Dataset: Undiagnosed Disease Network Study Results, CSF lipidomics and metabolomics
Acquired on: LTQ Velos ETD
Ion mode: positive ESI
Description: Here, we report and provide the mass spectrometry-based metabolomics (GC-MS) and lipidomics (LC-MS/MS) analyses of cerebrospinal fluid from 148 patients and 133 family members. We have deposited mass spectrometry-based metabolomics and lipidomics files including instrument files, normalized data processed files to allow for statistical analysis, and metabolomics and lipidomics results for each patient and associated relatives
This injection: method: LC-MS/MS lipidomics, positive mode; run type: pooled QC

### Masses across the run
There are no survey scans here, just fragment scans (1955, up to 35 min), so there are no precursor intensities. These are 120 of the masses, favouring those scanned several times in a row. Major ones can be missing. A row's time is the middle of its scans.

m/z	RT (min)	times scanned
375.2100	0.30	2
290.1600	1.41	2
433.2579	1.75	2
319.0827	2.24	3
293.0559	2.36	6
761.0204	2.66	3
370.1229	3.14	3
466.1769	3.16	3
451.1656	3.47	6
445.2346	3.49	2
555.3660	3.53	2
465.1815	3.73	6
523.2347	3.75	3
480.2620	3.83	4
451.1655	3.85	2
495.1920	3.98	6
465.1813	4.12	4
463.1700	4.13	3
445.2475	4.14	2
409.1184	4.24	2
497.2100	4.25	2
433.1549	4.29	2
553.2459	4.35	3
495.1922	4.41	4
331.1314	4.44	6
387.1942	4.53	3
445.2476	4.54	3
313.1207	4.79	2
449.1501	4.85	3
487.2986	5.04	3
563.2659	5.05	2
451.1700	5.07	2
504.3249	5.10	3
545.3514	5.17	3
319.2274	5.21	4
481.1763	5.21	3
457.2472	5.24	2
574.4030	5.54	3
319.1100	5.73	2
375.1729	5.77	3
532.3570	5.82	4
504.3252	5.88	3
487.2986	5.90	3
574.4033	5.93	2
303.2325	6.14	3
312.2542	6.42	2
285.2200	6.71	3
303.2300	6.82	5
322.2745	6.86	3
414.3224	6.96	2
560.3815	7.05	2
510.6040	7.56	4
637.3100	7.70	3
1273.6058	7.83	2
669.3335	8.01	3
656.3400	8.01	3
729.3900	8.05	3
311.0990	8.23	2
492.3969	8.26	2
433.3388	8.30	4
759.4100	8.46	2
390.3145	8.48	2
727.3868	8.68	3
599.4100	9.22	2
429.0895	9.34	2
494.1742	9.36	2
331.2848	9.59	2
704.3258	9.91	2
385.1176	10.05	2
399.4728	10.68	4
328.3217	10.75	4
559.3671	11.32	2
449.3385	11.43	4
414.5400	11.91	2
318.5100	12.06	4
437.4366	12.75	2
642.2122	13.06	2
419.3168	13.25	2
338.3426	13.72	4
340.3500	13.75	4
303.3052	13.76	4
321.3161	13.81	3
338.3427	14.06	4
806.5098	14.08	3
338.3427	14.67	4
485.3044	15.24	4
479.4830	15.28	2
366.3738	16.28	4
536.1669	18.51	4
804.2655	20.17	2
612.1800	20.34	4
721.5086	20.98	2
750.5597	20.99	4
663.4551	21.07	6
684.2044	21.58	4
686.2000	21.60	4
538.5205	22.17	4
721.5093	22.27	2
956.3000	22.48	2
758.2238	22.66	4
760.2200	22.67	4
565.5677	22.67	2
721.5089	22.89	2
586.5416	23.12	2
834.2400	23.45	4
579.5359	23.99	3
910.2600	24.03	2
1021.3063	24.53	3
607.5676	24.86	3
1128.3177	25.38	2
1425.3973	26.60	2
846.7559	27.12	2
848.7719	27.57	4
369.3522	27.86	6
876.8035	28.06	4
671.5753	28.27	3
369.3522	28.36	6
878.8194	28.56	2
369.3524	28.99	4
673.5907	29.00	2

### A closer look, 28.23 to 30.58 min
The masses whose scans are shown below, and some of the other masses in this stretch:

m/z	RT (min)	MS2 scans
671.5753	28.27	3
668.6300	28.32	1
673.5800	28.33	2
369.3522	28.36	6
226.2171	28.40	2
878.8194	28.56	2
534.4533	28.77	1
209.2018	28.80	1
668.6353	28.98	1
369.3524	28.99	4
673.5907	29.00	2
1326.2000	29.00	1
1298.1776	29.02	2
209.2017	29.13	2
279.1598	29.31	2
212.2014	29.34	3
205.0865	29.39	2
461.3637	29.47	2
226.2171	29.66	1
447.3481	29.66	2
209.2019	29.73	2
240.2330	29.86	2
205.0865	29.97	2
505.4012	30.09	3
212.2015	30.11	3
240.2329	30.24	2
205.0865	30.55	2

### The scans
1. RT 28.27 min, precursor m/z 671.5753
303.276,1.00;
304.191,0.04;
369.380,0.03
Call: The ion is C45H76NaO2+. A better scan would help confirm this. Some main peaks are unassigned, so the spectrum may be mixed.

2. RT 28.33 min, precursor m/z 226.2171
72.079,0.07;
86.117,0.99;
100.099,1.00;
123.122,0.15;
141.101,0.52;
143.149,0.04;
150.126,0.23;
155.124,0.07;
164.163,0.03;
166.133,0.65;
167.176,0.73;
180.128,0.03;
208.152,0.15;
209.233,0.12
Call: Ion formula probably C14H28NO+. A better scan would help confirm this.

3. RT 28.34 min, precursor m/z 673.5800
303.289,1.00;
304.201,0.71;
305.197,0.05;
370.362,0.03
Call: Ion formula probably C45H76NaO2+. The selected precursor is its M+2 isotope peak.

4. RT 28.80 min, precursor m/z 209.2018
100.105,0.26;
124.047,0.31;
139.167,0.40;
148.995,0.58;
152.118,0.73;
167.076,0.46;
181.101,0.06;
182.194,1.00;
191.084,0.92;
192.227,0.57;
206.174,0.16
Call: Ion formula probably C13H25N2+. A better scan would help confirm this.

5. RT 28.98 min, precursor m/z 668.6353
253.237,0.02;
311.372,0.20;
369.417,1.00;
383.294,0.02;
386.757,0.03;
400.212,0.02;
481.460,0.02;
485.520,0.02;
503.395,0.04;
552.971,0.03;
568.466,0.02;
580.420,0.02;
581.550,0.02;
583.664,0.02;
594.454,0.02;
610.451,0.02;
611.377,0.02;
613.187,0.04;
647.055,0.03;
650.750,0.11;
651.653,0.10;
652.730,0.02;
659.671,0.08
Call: The ion is C45H82NO2+. A better scan would help confirm this. Some main peaks are unassigned, so the spectrum may be mixed.

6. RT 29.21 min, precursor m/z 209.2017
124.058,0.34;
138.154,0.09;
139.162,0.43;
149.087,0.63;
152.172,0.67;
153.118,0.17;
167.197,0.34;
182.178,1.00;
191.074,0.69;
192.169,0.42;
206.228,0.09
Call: Ion formula probably C13H25N2+.

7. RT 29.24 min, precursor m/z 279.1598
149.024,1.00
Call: C16H23O4+; most likely C16H22O4 as [M+H]+. No structure assigned.
Structure candidates for C16H22O4 [M+H]+, most likely first:
- Dibutyl phthalate, CCCCOC(=O)c1ccccc1C(=O)OCCCC, p=30%
- Diisobutyl phthalate, CC(C)COC(=O)c1ccccc1C(=O)OCC(C)C, p=7%
- Octyl hydrogen phthalate, CCCCCCCCOC(=O)c1ccccc1C(=O)O, p=7%
- not listed, p=56%

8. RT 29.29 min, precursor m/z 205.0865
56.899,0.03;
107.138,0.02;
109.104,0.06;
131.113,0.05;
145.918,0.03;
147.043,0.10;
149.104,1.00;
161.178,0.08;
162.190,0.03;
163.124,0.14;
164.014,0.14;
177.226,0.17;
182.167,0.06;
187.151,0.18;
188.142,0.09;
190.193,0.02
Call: Ion formula probably C12H13O3+. A better scan would help confirm this. Some main peaks are unassigned, so the spectrum may be mixed.

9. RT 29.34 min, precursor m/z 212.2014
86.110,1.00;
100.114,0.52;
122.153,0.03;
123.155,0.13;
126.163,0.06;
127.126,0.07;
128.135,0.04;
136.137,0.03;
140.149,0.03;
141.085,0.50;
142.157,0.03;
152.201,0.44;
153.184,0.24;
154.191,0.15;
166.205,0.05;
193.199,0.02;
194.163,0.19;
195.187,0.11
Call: Ion formula probably C13H26NO+.

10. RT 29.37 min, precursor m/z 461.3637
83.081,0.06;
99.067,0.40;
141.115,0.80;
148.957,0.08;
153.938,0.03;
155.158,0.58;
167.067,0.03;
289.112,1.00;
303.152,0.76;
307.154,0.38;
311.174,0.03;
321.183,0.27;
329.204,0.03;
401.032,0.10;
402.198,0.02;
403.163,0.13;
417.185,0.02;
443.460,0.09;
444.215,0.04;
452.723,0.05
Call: Ion formula probably C29H49O4+. Another ion of the same compound would help confirm this. Some main peaks are unassigned, so the spectrum may be mixed.

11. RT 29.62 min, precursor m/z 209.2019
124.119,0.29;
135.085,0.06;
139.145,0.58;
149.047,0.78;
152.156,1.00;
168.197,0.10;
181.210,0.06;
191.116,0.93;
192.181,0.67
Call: Ion formula probably C13H25N2+. A better scan would help confirm this.

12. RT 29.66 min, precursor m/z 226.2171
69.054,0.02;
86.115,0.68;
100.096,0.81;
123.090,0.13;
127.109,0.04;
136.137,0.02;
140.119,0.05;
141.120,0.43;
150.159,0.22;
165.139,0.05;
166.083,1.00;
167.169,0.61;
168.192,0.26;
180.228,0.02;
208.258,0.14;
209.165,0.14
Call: No confident match or formula.

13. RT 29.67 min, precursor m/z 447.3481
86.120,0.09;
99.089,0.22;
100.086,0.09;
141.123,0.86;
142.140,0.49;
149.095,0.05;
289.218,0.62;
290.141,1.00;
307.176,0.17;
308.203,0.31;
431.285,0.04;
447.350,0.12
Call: Ion formula probably C28H47O4+. Some main peaks are unassigned, so the spectrum may be mixed.

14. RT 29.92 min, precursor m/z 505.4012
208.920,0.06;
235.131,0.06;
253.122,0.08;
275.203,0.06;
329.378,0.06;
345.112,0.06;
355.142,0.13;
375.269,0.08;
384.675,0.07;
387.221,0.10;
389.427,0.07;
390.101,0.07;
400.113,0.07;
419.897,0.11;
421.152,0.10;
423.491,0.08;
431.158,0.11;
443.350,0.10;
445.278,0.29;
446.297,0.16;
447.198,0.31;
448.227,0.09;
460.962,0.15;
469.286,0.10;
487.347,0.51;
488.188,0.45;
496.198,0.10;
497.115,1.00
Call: Ion formula probably C30H53N2O4+. A better scan would help confirm this.

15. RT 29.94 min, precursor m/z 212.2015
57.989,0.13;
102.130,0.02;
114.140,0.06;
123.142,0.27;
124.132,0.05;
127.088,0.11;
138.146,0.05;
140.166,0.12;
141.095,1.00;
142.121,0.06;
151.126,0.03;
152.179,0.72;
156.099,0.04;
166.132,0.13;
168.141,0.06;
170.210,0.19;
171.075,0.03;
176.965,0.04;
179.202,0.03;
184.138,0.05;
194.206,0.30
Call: Ion formula probably C13H26NO+. A better scan would help confirm this.

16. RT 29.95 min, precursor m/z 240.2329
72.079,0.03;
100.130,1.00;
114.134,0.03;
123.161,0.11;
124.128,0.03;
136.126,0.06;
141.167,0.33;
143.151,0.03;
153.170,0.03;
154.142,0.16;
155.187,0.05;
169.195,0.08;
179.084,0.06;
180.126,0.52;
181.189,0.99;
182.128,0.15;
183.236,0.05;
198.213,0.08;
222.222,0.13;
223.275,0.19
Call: Losses from the precursor: H2O to 222.222. Small ions: 169.195 C12H25+.

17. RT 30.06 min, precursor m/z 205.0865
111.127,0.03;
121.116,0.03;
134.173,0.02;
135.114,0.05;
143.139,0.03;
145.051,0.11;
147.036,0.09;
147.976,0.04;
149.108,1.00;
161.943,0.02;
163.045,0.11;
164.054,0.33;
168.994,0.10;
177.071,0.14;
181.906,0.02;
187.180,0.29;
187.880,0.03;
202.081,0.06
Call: Ion formula probably C12H13O3+. A better scan would help confirm this. Some main peaks are unassigned, so the spectrum may be mixed.

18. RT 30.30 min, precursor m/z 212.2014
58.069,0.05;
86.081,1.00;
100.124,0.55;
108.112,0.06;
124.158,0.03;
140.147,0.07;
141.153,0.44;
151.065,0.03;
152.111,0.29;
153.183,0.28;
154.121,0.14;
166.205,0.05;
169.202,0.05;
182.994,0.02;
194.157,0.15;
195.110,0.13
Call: Ion formula probably C13H26NO+. A better scan would help confirm this.

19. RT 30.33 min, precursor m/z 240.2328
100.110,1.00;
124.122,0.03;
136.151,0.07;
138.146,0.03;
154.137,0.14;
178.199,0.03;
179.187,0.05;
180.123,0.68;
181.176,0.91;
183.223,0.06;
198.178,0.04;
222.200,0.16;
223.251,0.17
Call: Ion formula probably C15H30NO+. A better scan would help confirm this.

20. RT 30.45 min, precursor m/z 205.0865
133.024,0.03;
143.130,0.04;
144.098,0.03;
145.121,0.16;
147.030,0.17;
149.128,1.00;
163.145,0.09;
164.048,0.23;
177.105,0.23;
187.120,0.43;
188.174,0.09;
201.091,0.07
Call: Ion formula probably C12H13O3+. Some main peaks are unassigned, so the spectrum may be mixed.

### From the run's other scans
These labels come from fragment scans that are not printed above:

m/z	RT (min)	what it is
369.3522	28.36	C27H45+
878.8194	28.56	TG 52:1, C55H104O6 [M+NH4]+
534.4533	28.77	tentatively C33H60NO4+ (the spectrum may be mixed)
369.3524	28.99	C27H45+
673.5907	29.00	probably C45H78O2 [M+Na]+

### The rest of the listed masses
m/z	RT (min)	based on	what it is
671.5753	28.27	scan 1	probably C45H76NaO2+ (the spectrum may be mixed)
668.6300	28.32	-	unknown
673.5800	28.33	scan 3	perhaps an isotope peak of C45H76NaO2+
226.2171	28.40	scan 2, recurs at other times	tentatively C14H28NO+ (perhaps background, or a peak's tail)
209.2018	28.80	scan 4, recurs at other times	tentatively C13H25N2+ (perhaps background, or a peak's tail)
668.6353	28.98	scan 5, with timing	probably [M+NH4]+ of the molecule that gives 673.5907 (C45H78O2)
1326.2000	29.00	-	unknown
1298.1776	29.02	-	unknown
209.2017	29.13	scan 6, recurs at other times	tentatively C13H25N2+ (perhaps background, or a peak's tail)
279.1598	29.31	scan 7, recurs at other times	probably C16H22O4 [M+H]+ (perhaps background, or a peak's tail)
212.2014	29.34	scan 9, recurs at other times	tentatively C13H26NO+ (perhaps background, or a peak's tail)
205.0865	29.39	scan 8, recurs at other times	tentatively C12H13O3+ (the spectrum may be mixed) (perhaps background, or a peak's tail)
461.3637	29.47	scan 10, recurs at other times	tentatively C29H49O4+ (the spectrum may be mixed) (perhaps background, or a peak's tail)
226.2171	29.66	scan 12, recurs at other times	unknown (perhaps background, or a peak's tail)
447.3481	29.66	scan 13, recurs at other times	tentatively C28H47O4+ (the spectrum may be mixed) (perhaps background, or a peak's tail)
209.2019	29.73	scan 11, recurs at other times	tentatively C13H25N2+ (perhaps background, or a peak's tail)
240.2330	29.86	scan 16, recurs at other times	unknown (perhaps background, or a peak's tail)
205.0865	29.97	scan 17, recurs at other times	tentatively C12H13O3+ (the spectrum may be mixed) (perhaps background, or a peak's tail)
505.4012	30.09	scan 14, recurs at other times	tentatively C30H53N2O4+ (perhaps background, or a peak's tail)
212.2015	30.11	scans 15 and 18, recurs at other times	tentatively C13H26NO+ (perhaps background, or a peak's tail)
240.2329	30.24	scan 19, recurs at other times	tentatively C15H30NO+ (perhaps background, or a peak's tail)
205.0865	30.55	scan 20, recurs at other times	tentatively C12H13O3+ (the spectrum may be mixed) (perhaps background, or a peak's tail)

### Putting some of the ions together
- At 29.00 min, 2 masses probably come from one molecule, C45H78O2: 673.5907 [M+Na]+ and 668.6353 [M+NH4]+.